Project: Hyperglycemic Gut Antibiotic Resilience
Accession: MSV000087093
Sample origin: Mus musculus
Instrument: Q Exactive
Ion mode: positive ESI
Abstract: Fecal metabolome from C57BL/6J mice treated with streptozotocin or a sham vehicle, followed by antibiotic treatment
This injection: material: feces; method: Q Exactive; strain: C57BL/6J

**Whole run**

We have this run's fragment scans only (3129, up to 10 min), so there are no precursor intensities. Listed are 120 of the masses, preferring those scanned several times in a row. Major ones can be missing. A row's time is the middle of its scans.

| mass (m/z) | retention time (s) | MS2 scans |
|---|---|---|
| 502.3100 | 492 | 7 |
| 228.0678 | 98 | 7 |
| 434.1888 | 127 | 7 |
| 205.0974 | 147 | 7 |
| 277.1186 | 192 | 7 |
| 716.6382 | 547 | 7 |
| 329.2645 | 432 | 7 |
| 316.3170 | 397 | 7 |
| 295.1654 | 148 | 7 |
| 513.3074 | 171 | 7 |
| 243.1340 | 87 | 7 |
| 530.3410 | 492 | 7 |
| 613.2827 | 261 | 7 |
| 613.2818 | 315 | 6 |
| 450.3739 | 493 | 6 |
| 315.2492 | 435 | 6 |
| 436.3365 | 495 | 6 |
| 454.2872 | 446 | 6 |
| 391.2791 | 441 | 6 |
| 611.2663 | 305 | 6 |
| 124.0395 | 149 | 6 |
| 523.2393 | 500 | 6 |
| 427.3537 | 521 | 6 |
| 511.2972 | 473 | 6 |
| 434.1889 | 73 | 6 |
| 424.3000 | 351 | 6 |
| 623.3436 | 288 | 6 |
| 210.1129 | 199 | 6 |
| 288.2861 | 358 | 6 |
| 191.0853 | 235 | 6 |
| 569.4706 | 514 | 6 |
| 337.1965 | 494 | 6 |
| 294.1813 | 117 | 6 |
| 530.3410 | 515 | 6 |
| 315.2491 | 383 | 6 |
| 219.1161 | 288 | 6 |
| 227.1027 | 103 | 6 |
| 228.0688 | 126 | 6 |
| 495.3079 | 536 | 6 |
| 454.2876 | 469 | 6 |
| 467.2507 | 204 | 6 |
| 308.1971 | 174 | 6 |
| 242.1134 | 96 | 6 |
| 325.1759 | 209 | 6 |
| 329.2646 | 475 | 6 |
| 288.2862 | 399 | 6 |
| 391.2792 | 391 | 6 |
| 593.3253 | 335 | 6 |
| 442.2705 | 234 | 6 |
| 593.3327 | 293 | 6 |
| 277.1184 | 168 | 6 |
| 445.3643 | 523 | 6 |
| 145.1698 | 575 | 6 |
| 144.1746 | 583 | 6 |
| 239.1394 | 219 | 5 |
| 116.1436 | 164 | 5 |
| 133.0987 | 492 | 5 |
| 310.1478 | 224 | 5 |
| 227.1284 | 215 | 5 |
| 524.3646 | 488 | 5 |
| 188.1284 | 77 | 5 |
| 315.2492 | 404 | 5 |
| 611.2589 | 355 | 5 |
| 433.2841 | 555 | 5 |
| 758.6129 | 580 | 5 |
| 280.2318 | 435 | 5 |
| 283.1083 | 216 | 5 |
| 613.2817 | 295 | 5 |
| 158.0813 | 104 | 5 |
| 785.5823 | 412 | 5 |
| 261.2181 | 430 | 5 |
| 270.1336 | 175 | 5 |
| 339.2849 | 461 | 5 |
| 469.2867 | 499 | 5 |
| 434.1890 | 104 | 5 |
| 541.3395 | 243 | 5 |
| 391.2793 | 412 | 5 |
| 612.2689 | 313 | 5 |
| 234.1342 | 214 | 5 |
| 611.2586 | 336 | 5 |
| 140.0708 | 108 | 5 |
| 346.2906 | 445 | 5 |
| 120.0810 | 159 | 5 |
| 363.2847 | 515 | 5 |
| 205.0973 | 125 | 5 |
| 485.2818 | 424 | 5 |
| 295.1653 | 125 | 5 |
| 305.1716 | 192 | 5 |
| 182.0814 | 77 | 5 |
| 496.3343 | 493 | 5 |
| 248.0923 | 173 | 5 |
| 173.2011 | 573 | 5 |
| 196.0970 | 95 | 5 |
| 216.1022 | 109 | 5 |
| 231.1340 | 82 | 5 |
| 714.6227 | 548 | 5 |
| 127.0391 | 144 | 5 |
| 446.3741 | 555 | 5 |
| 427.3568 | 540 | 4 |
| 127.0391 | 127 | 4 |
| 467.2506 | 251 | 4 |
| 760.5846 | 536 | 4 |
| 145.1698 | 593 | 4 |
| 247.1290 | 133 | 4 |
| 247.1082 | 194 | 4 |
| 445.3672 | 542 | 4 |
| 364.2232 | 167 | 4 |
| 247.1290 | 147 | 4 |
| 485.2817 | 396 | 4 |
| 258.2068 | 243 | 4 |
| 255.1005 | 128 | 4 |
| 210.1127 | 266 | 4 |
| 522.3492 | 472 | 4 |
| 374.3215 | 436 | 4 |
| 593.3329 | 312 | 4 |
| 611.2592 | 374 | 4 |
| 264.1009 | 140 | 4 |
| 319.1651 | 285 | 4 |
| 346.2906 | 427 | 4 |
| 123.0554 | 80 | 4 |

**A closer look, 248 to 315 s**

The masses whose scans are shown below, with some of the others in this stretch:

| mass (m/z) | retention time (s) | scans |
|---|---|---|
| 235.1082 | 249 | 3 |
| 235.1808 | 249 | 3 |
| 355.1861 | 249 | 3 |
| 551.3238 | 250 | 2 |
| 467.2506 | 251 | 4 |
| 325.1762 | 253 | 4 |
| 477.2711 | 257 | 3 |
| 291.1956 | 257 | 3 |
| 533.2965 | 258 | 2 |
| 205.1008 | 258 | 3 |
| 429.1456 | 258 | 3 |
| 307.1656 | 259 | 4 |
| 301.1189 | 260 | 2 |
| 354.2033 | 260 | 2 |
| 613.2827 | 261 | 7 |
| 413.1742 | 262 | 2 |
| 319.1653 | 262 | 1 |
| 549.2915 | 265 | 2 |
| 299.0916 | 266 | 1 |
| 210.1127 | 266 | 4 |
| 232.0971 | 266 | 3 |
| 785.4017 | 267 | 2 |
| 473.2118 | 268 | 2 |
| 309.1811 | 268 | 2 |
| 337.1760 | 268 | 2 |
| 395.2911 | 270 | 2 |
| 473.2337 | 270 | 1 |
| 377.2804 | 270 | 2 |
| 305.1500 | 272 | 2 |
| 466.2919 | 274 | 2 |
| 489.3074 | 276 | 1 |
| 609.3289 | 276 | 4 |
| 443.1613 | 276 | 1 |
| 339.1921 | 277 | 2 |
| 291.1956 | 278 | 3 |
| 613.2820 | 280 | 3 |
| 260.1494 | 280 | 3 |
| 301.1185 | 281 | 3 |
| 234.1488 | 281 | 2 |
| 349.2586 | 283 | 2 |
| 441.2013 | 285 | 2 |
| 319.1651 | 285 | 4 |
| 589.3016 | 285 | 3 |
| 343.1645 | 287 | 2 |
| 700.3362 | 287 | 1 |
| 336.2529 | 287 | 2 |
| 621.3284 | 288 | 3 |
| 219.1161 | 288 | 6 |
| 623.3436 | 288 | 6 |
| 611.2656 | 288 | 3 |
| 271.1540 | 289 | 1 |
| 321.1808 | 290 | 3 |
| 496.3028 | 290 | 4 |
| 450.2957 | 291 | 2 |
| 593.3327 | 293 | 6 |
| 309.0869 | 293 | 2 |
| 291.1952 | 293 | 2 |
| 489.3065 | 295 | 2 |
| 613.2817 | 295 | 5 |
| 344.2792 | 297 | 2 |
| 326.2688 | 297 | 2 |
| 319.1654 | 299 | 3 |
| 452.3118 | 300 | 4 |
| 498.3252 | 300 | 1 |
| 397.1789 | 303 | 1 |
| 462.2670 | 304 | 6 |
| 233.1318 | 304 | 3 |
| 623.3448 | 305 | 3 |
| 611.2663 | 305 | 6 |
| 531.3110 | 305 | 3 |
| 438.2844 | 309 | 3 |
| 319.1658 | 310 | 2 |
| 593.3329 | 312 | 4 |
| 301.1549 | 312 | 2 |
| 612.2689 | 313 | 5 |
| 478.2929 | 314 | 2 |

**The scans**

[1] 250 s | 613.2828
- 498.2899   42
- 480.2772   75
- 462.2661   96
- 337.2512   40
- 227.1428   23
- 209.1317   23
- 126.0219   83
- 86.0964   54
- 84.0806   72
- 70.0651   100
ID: Fragment formulas: 480.2772 C22H42NO10+, 462.2661 C22H40NO9+, 126.0219 C2H8NO3S+, 70.0651 C4H8N+. [M+NH4]+ of C26H45NO10S2; a weak lead is 3-Sulfocholyltaurine, CC(CCC(=O)NCCS(=O)(=O)O)C1CCC2C3C(O)CC4CC(OS(=O)(=O)O)CCC4(C)C3CC(O)C12C or something close to it. (p = 0.52). Likely class: Steroids and steroid derivatives.
Possible structures for C26H45NO10S2 [M+NH4]+ (probability):
  3-Sulfocholyltaurine, CC(CCC(=O)NCCS(=O)(=O)O)C1CCC2C3C(O)CC4CC(OS(=O)(=O)O)CCC4(C)C3CC(O)C12C: 0.16
  CC(CCC(=O)NCCS(=O)(=O)O)C1CCC2C3C(OS(=O)(=O)O)CC4CC(O)CCC4(C)C3CC(O)C12C: 0.08
  CC(CCC(=O)NCCS(=O)(=O)O)C1CCC2C3C(OS(=O)(=O)O)C(O)C4CC(O)CCC4(C)C3CCC12C: 0.05
  none of these: 0.71

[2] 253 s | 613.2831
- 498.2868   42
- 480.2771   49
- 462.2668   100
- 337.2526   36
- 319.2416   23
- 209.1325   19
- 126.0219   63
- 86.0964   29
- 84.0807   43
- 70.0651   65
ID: Fragment formulas: 480.2771 C22H42NO10+, 462.2668 C22H40NO9+, 126.0219 C2H8NO3S+, 86.0964 C5H12N+, 84.0807 C5H10N+, 70.0651 C4H8N+. [M+NH4]+ of C26H45NO10S2; a weak lead is 3-Sulfocholyltaurine, CC(CCC(=O)NCCS(=O)(=O)O)C1CCC2C3C(O)CC4CC(OS(=O)(=O)O)CCC4(C)C3CC(O)C12C or something close to it. (p = 0.52). Likely class: Steroids and steroid derivatives.
Possible structures for C26H45NO10S2 [M+NH4]+ (probability):
  3-Sulfocholyltaurine, CC(CCC(=O)NCCS(=O)(=O)O)C1CCC2C3C(O)CC4CC(OS(=O)(=O)O)CCC4(C)C3CC(O)C12C: 0.16
  CC(CCC(=O)NCCS(=O)(=O)O)C1CCC2C3C(OS(=O)(=O)O)CC4CC(O)CCC4(C)C3CC(O)C12C: 0.08
  CC(CCC(=O)NCCS(=O)(=O)O)C1CCC2C3C(OS(=O)(=O)O)C(O)C4CC(O)CCC4(C)C3CCC12C: 0.05
  none of these: 0.71

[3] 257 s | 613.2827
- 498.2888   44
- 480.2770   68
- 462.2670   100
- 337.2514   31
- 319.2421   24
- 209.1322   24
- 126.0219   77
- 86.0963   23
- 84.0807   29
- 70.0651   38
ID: Fragment formulas: 498.2888 C23H48NO6S2+, 480.2770 C22H42NO10+, 126.0219 C2H8NO3S+, 86.0963 C5H12N+, 84.0807 C5H10N+, 70.0651 C4H8N+. [M+NH4]+ of C26H45NO10S2; a weak lead is 3-Sulfocholyltaurine, CC(CCC(=O)NCCS(=O)(=O)O)C1CCC2C3C(O)CC4CC(OS(=O)(=O)O)CCC4(C)C3CC(O)C12C or something close to it. (p = 0.52). Likely class: Steroids and steroid derivatives.
Possible structures for C26H45NO10S2 [M+NH4]+ (probability):
  3-Sulfocholyltaurine, CC(CCC(=O)NCCS(=O)(=O)O)C1CCC2C3C(O)CC4CC(OS(=O)(=O)O)CCC4(C)C3CC(O)C12C: 0.26
  CC(CCC(=O)NCCS(=O)(=O)O)C1CCC2C3C(OS(=O)(=O)O)CC4CC(O)CCC4(C)C3CC(O)C12C: 0.16
  none of these: 0.58

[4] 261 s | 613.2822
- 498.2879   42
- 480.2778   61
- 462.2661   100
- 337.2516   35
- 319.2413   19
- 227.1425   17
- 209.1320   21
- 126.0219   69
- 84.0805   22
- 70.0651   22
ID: [M+NH4]+ of C26H45NO10S2; a weak lead is 3-Sulfocholyltaurine, CC(CCC(=O)NCCS(=O)(=O)O)C1CCC2C3C(O)CC4CC(OS(=O)(=O)O)CCC4(C)C3CC(O)C12C or something close to it. (p = 0.52). Likely class: Steroids and steroid derivatives.
Possible structures for C26H45NO10S2 [M+NH4]+ (probability):
  3-Sulfocholyltaurine, CC(CCC(=O)NCCS(=O)(=O)O)C1CCC2C3C(O)CC4CC(OS(=O)(=O)O)CCC4(C)C3CC(O)C12C: 0.26
  CC(CCC(=O)NCCS(=O)(=O)O)C1CCC2C3C(OS(=O)(=O)O)CC4CC(O)CCC4(C)C3CC(O)C12C: 0.16
  none of these: 0.58

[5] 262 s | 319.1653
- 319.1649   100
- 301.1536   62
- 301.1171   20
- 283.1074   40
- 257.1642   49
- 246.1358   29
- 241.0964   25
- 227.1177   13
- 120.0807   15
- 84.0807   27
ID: Mass differences fit H2O to 301.1536. Ion C17H23N2O4+, likely [M+H]+ of C17H22N2O4; structure open. (p = 0.80).
Possible structures for C17H22N2O4 [M+H]+ (probability):
  CCc1c(Cc2[nH]c(C(=O)O)c(C)c2CC)[nH]c(C(=O)O)c1C: 0.22
  Cc1[nH]c(C(=O)O)c(C)c1CCCc1c(C)[nH]c(C(=O)O)c1C: 0.03
  none of these: 0.75

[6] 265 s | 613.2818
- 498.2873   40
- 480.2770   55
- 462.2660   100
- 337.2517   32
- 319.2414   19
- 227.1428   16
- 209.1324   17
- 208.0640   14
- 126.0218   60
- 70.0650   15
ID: [M+NH4]+ of C26H45NO10S2; a weak lead is 3-Sulfocholyltaurine, CC(CCC(=O)NCCS(=O)(=O)O)C1CCC2C3C(O)CC4CC(OS(=O)(=O)O)CCC4(C)C3CC(O)C12C or something close to it. (p = 0.52). Likely class: Steroids and steroid derivatives.
Possible structures for C26H45NO10S2 [M+NH4]+ (probability):
  3-Sulfocholyltaurine, CC(CCC(=O)NCCS(=O)(=O)O)C1CCC2C3C(O)CC4CC(OS(=O)(=O)O)CCC4(C)C3CC(O)C12C: 0.26
  CC(CCC(=O)NCCS(=O)(=O)O)C1CCC2C3C(OS(=O)(=O)O)CC4CC(O)CCC4(C)C3CC(O)C12C: 0.16
  none of these: 0.58

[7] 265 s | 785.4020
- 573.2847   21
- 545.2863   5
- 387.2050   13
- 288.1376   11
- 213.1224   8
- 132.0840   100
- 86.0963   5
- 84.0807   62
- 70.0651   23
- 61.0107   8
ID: Ion C38H57N8O8S+, likely [M+H]+ of C38H56N8O8S; structure open. (p = 0.79).
Possible structures for C38H56N8O8S [M+H]+ (probability):
  CSCCC(C(=O)NC(CCC(N)=O)C(=O)NC(C(=O)NC(Cc1c[nH]c2ccccc12)C(=O)N1CCCC1C(=O)N1CCCC1C(=O)O)C(C)C)N(C)C (in silico): 0.10
  none of these: 0.90

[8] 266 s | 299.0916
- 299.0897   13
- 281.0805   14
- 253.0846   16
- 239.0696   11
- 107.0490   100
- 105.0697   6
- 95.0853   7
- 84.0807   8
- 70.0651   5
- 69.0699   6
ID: Mass differences fit H2O to 281.0805, CH2O2 to 253.0846, C2H4O2 to 239.0696. Ion C17H15O5+, likely [M+H]+ of C17H14O5; structure open. (p = 0.72).
Possible structures for C17H14O5 [M+H]+ (probability):
  O=C1C=C(c2ccc(O)cc2O)C(Cc2ccc(O)cc2)O1: 0.41
  O=C1OC(Cc2ccc(O)cc2)C(c2ccc(O)cc2)=C1O: 0.04
  none of these: 0.55

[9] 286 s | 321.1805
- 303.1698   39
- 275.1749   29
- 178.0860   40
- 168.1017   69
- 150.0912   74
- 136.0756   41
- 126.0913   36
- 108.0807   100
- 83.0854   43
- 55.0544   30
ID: Ion C17H25N2O4+, likely [M+H]+ of C17H24N2O4; structure open. (p = 0.91)

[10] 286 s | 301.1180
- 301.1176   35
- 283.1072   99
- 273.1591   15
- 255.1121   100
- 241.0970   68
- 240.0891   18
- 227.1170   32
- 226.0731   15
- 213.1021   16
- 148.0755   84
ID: Best ion formula, uncertain: C16H17N2O4+. Possibly formed in the source. (p = 0.67)

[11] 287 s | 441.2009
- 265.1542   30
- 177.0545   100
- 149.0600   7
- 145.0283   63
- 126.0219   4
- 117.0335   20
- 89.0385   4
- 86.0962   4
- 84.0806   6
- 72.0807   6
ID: C24H28N2O6, [M+H]+: Diferuloyl putrescine or an isomer (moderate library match). COc1cc(C=CC(=O)NCCCCNC(=O)C=Cc2ccc(O)c(OC)c2)ccc1O

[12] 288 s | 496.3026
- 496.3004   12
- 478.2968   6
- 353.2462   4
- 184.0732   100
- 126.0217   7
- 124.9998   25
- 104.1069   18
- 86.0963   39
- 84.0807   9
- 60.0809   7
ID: Lipid PC 15:0 (C23H46NO8P, [M+H]+); chains and positions are not fixed. (p = 0.92)

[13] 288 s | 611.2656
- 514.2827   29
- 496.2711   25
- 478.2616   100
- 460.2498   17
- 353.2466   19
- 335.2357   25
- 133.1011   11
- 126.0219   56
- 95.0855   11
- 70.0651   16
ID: Ion C26H47N2O10S2+, likely [M+NH4]+ of C26H43NO10S2; structure open. (p = 0.93). Likely class: Steroids and steroid derivatives.
Possible structures for C26H43NO10S2 [M+NH4]+ (probability):
  CC(CCC(=O)NCCS(=O)(=O)O)C1CCC2C3C(OS(=O)(=O)O)CC4CC(=O)CCC4(C)C3CC(O)C12C (in silico): 0.09
  Taurocholenate sulfate, CC(C=CC(=O)NCCS(=O)(=O)O)C1CCC2C3C(O)CC4CC(OS(=O)(=O)O)CCC4(C)C3CC(O)C12C: 0.08
  CC(CCC(=O)NCCS(=O)(=O)O)C1CCC2C3C(O)CC4CC(=O)CCC4(C)C3CC(OS(=O)(=O)O)C12C (in silico): 0.05
  none of these: 0.78

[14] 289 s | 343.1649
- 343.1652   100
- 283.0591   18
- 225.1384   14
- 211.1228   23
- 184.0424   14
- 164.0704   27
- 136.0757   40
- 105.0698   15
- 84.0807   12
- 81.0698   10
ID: Comes out with scan 9, and together they fit one molecule, C17H24N2O4, as [M+H]+ there and [M+Na]+ here. Going by this scan only: The ion is C19H23N2O4+. Possibly formed in the source. (p = 0.92)

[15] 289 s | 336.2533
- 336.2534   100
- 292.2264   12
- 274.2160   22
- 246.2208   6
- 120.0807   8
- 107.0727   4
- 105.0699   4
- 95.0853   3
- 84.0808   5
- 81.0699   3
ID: Assigned ions: 292.2264 C18H30NO2+, 274.2160 C18H28NO+, 246.2208 C17H28N+, 120.0807 C8H10N+. The ion is C20H34NO3+. (p = 0.99)

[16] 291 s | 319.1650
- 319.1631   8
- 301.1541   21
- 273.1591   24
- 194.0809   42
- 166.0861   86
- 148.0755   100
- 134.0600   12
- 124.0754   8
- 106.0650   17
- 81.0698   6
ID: Ion C17H23N2O4+, likely [M+H]+ of C17H22N2O4; structure open. (p = 0.91)

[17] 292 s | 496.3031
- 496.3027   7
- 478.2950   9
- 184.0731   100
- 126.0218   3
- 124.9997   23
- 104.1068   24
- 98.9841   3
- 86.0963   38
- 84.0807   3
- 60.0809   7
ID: Lipid PC 15:0 (C23H46NO8P, [M+H]+); chains and positions are not fixed. (p = 0.95)

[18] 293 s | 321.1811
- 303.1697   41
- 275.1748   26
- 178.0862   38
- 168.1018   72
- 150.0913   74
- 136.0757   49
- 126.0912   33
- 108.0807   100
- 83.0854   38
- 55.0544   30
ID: Best ion formula, uncertain: C17H25N2O4+. (p = 0.65)

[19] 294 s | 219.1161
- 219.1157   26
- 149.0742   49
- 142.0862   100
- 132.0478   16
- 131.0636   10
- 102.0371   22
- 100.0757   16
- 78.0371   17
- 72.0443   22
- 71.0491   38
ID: Ion C9H19N2O2S+, likely [M+H]+ of C9H18N2O2S; structure open. (p = 0.95). Likely class: Carboxylic acids and derivatives.
Possible structures for C9H18N2O2S [M+H]+ (probability):
  CC(C)C(=O)NCCC(=O)NCCS (in silico): 0.16
  N-[3-oxo-3-(2-sulfanylethylamino)propyl]butanamide, CCCC(=O)NCCC(=O)NCCS: 0.08
  none of these: 0.76

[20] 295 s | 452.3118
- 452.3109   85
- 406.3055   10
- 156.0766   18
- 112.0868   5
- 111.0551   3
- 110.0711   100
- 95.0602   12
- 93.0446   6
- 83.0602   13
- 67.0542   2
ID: Fragment formulas: 156.0766 C6H10N3O2+, 110.0711 C5H8N3+, 95.0602 C5H7N2+, 83.0602 C4H7N2+. Ion C24H42N3O5+, likely [M+H]+ of C24H41N3O5; structure open. (p = 0.93).
Possible structures for C24H41N3O5 [M+H]+ (probability):
  O=C(O)CCCCCCCCCCCCCCCCC(=O)NC(Cc1cnc[nH]1)C(=O)O (in silico): 0.09
  O=C(CCCCCCCC1OC1CCCCCCCCO)NC(Cc1cnc[nH]1)C(=O)O (in silico): 0.05
  none of these: 0.86

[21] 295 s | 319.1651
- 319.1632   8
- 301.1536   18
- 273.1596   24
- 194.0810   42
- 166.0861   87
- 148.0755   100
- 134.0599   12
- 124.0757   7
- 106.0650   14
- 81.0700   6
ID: Assigned ions: 166.0861 C9H12NO2+, 148.0755 C9H10NO+. Ion C17H23N2O4+, likely [M+H]+ of C17H22N2O4; structure open. (p = 0.91)

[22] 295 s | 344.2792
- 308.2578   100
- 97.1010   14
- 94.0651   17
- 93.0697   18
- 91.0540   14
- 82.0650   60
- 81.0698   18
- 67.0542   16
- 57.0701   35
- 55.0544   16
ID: The ion is C19H38NO4+. (p = 0.99)

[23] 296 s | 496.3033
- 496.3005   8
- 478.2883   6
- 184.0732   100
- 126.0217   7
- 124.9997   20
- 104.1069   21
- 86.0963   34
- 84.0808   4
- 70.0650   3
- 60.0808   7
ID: Fragment formulas: 184.0732 C5H15NO4P+, 124.9997 C2H6O4P+, 104.1069 C5H14NO+, 86.0963 C5H12N+, 84.0808 C5H10N+, 60.0808 C3H10N+. Lipid PC 15:0 (C23H46NO8P, [M+H]+); chains and positions are not fixed. (p = 0.93)

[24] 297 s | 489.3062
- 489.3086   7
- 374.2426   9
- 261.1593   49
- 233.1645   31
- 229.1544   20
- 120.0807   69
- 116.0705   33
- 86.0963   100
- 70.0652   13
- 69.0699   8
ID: Ion C26H41N4O5+, likely [M+H]+ of C26H40N4O5; structure open. (p = 0.98).
Possible structures for C26H40N4O5 [M+H]+ (probability):
  CCC(C)C(N)C(=O)NC(Cc1ccccc1)C(=O)NC(C(=O)N1CCCC1C(=O)O)C(C)CC (in silico): 0.09
  CCC(C)C(N)C(=O)NC(Cc1ccccc1)C(=O)NC(CC(C)C)C(=O)N1CCCC1C(=O)O (in silico): 0.03
  CCC(C)C(NC(=O)C(Cc1ccccc1)NC(=O)C(N)CC(C)C)C(=O)N1CCCC1C(=O)O (in silico): 0.03
  none of these: 0.85

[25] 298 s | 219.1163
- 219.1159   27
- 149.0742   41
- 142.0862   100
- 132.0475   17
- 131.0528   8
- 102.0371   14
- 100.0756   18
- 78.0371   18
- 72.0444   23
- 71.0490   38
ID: Ion C9H19N2O2S+, likely [M+H]+ of C9H18N2O2S; structure open. (p = 0.96). Likely class: Carboxylic acids and derivatives.
Possible structures for C9H18N2O2S [M+H]+ (probability):
  CC(C)C(=O)NCCC(=O)NCCS (in silico): 0.16
  N-[3-oxo-3-(2-sulfanylethylamino)propyl]butanamide, CCCC(=O)NCCC(=O)NCCS: 0.08
  none of these: 0.76

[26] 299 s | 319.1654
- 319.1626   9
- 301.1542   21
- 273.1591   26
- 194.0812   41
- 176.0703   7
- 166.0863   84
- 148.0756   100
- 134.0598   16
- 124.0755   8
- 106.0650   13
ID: Assigned product ions: 166.0863 C9H12NO2+, 148.0756 C9H10NO+. Ion C17H23N2O4+, likely [M+H]+ of C17H22N2O4; structure open. (p = 0.91)

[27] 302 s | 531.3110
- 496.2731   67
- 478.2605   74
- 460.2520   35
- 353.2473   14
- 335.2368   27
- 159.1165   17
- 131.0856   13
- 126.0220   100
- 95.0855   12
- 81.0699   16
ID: Assigned ions: 496.2731 C26H42NO6S+, 478.2605 C26H40NO5S+, 460.2520 C26H38NO4S+, 159.1165 C12H15+, 126.0220 C2H8NO3S+, 81.0699 C6H9+. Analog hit: Taurocholic acid | CC(CCC(O)=NCCS(=O)(=O)O)C1CCC2C3C(O)CC4CC(O)CCC4(C)C3CC(O)C12C | [M+NH4]+ | delta -2.0157 | -H2. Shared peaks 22, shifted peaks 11. Likely C26H43NO7S, observed as [M+NH4]+. The formula is firmer than the structure.

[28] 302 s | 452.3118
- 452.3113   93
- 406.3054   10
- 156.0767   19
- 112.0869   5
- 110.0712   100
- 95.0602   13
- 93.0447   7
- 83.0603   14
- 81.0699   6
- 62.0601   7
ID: Fragments: 156.0767 C6H10N3O2+, 110.0712 C5H8N3+, 95.0602 C5H7N2+, 83.0603 C4H7N2+. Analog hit: His-CA | CC(CCC(=O)NC(Cc1c[nH]cn1)C(=O)O)C1CCC2C3C(O)CC4CC(O)CCC4(C)C3CC(O)C12C | [M+H-H2O]+ | delta -76.0313 | -C6H4. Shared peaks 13, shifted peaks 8. Ion formula C24H42N3O5+. The scaffold is a hypothesis.

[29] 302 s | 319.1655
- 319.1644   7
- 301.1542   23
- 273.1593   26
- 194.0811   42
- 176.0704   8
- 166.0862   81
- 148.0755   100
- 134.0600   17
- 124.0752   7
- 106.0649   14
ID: Peaks explained: 194.0811 C10H12NO3+, 166.0862 C9H12NO2+, 148.0755 C9H10NO+. Ion C17H23N2O4+, likely [M+H]+ of C17H22N2O4; structure open. (p = 0.90)

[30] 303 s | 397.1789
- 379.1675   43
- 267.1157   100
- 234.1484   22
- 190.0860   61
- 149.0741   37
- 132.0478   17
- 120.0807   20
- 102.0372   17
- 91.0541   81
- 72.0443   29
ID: Fragment formulas: 267.1157 C13H19N2O2S+, 91.0541 C7H7+. Ion C19H29N2O5S+, likely [M+H]+ of C19H28N2O5S; structure open. (p = 0.95).
Possible structures for C19H28N2O5S [M+H]+ (probability):
  CC(C)(CO)C(O)C(=O)NCCC(=O)NCCSC(=O)Cc1ccccc1 (in silico): 0.21
  none of these: 0.79

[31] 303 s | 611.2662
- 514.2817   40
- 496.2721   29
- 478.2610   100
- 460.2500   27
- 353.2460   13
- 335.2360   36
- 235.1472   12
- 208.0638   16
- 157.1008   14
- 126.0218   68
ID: Ion C26H47N2O10S2+, likely [M+NH4]+ of C26H43NO10S2; structure open. (p = 0.93).
Possible structures for C26H43NO10S2 [M+NH4]+ (probability):
  CC(CCC(=O)NCCS(=O)(=O)O)C1CCC2C3C(OS(=O)(=O)O)CC4CC(=O)CCC4(C)C3CC(O)C12C (in silico): 0.09
  Taurocholenate sulfate, CC(C=CC(=O)NCCS(=O)(=O)O)C1CCC2C3C(O)CC4CC(OS(=O)(=O)O)CCC4(C)C3CC(O)C12C: 0.08
  CC(CCC(=O)NCCS(=O)(=O)O)C1CCC2C3C(O)CC4CC(=O)CCC4(C)C3CC(OS(=O)(=O)O)C12C (in silico): 0.05
  none of these: 0.78

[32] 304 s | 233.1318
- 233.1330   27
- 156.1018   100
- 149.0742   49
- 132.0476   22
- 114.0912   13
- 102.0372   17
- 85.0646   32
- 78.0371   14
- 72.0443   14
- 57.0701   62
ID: Peaks explained: 156.1018 C8H14NO2+, 57.0701 C4H9+. Ion C10H21N2O2S+, likely [M+H]+ of C10H20N2O2S; structure open. (p = 0.98). Likely class: Carboxylic acids and derivatives.
Possible structures for C10H20N2O2S [M+H]+ (probability):
  CCC(C)C(=O)NCCC(=O)NCCS (in silico): 0.15
  none of these: 0.85

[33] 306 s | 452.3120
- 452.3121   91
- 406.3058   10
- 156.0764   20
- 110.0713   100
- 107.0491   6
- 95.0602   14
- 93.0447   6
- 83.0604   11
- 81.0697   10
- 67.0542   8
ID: Peaks explained: 156.0764 C6H10N3O2+, 110.0713 C5H8N3+, 95.0602 C5H7N2+. Ion C24H42N3O5+, likely [M+H]+ of C24H41N3O5; structure open. (p = 0.89). Likely class: Carboxylic acids and derivatives.
Possible structures for C24H41N3O5 [M+H]+ (probability):
  O=C(O)CCCCCCCCCCCCCCCCC(=O)NC(Cc1cnc[nH]1)C(=O)O (in silico): 0.09
  O=C(CCCCCCCC1OC1CCCCCCCCO)NC(Cc1cnc[nH]1)C(=O)O (in silico): 0.05
  none of these: 0.86

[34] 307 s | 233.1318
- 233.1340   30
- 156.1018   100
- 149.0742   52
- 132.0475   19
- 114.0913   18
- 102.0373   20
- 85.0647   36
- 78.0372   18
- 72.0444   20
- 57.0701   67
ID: Fragment formulas: 156.1018 C8H14NO2+, 149.0742 C5H13N2OS+, 102.0373 C4H8NS+, 85.0647 C5H9O+, 72.0444 C3H6NO+, 57.0701 C4H9+. Ion C10H21N2O2S+, likely [M+H]+ of C10H20N2O2S; structure open. (p = 0.98).
Possible structures for C10H20N2O2S [M+H]+ (probability):
  CCC(C)C(=O)NCCC(=O)NCCS (in silico): 0.15
  none of these: 0.85

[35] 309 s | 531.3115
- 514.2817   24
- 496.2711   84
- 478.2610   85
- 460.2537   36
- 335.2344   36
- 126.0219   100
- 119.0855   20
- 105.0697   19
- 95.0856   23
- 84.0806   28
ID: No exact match. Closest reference: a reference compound, CC(CCC(=O)O)C1CCC2C3C(O)CC4CC(NCCS(=O)(=O)O)CCC4(C)C3CC(O)C12C ([M+NH4]+ 533.3255), shifted by -2.0157 (-H2). (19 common, 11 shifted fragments) Likely C26H43NO7S, observed as [M+NH4]+. Treat the relationship as a lead only.

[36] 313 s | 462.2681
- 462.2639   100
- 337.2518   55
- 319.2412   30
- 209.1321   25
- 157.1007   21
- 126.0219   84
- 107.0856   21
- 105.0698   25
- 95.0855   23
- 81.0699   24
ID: Level 3: related to the [M+H-2H2O]+ ion of (((7a,12b)-7,12-dihydroxy-24-oxocholan-24-yl)amino)ethanesulfonic acid, CC(CCC(=O)NCCS(=O)(=O)O)C1CCC2C3C(O)CC4CCCCC4(C)C3CC(O)C12C, with -H2 (-2.0157 Da). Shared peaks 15, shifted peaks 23. Ion formula C26H40NO4S+. The scaffold is a hypothesis.

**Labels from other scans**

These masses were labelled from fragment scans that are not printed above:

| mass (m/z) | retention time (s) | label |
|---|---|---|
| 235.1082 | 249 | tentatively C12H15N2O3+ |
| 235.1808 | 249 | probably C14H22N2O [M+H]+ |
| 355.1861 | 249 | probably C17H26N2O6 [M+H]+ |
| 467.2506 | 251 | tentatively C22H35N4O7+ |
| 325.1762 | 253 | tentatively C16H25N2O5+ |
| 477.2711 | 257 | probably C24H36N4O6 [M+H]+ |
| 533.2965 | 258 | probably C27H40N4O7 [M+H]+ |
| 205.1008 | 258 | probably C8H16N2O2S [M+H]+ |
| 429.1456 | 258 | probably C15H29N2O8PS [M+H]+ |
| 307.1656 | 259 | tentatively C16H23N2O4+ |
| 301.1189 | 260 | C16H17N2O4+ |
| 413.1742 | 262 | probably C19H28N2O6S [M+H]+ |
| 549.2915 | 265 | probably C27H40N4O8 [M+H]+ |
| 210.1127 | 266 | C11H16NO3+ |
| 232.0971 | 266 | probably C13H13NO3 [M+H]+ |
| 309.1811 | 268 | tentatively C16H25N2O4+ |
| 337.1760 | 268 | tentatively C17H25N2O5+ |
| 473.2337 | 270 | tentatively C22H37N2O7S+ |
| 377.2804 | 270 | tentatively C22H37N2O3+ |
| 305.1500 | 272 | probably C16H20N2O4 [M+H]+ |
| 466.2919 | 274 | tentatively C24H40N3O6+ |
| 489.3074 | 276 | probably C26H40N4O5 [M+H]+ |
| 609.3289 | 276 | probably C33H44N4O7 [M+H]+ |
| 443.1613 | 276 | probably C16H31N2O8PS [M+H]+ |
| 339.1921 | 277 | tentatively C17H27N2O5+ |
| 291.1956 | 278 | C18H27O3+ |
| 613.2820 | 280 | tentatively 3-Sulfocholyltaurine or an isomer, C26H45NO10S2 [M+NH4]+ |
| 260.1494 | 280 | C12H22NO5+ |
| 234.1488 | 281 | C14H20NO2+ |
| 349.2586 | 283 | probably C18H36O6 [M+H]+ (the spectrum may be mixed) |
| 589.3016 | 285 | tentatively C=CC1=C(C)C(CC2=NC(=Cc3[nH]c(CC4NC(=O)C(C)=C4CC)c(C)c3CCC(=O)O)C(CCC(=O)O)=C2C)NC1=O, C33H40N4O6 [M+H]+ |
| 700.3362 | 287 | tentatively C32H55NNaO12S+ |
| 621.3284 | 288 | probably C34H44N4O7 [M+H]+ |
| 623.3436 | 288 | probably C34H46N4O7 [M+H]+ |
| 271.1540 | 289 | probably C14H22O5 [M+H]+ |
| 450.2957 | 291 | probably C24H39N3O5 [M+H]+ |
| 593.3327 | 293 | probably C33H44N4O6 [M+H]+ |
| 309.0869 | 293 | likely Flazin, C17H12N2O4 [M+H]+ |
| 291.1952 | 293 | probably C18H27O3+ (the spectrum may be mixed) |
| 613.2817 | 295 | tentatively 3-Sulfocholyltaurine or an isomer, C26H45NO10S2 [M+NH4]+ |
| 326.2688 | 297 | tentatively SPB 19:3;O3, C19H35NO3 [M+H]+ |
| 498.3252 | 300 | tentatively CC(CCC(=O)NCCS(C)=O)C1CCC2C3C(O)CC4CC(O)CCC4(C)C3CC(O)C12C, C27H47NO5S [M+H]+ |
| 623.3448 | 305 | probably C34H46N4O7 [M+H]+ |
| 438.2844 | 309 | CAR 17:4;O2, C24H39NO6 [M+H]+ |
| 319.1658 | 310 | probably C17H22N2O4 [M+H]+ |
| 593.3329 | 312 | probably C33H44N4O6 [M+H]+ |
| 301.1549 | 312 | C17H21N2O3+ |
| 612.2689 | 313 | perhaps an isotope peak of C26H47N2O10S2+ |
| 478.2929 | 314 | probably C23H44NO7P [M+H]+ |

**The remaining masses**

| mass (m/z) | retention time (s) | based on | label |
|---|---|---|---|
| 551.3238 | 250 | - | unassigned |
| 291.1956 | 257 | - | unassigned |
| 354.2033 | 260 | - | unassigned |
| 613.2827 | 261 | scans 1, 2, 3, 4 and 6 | tentatively 3-Sulfocholyltaurine or an isomer, C26H45NO10S2 [M+NH4]+ |
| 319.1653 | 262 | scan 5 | probably C17H22N2O4 [M+H]+ |
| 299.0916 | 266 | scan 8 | probably C17H14O5 [M+H]+ |
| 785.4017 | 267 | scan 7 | probably C38H56N8O8S [M+H]+ |
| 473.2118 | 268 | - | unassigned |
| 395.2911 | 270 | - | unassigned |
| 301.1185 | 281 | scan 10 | tentatively C16H17N2O4+ |
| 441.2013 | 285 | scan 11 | tentatively Diferuloyl putrescine or an isomer, C24H28N2O6 [M+H]+ |
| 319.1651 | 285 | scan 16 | probably C17H22N2O4 [M+H]+ |
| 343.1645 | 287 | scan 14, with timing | probably C19H23N2O4+, though it may just be [M+Na]+ of the molecule that gives 321.1808 (C17H24N2O4) |
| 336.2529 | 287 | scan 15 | C20H34NO3+ |
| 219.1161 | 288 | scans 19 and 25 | probably C9H18N2O2S [M+H]+ |
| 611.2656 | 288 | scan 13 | probably C26H43NO10S2 [M+NH4]+ |
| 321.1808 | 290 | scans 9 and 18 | probably C17H24N2O4 [M+H]+ |
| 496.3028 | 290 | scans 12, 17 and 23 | PC 15:0, C23H46NO8P [M+H]+ |
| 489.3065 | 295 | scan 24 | probably C26H40N4O5 [M+H]+ |
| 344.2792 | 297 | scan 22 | C19H38NO4+ |
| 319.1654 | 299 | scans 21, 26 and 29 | probably C17H22N2O4 [M+H]+ |
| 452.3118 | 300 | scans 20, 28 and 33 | probably C24H41N3O5 [M+H]+ |
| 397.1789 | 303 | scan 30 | probably C19H28N2O5S [M+H]+ |
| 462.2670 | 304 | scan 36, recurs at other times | C26H40NO4S+ (perhaps background, or a peak's tail) |
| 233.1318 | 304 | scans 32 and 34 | probably C10H20N2O2S [M+H]+ |
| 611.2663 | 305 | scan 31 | probably C26H43NO10S2 [M+NH4]+ |
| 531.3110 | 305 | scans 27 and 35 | probably C26H43NO7S [M+NH4]+ |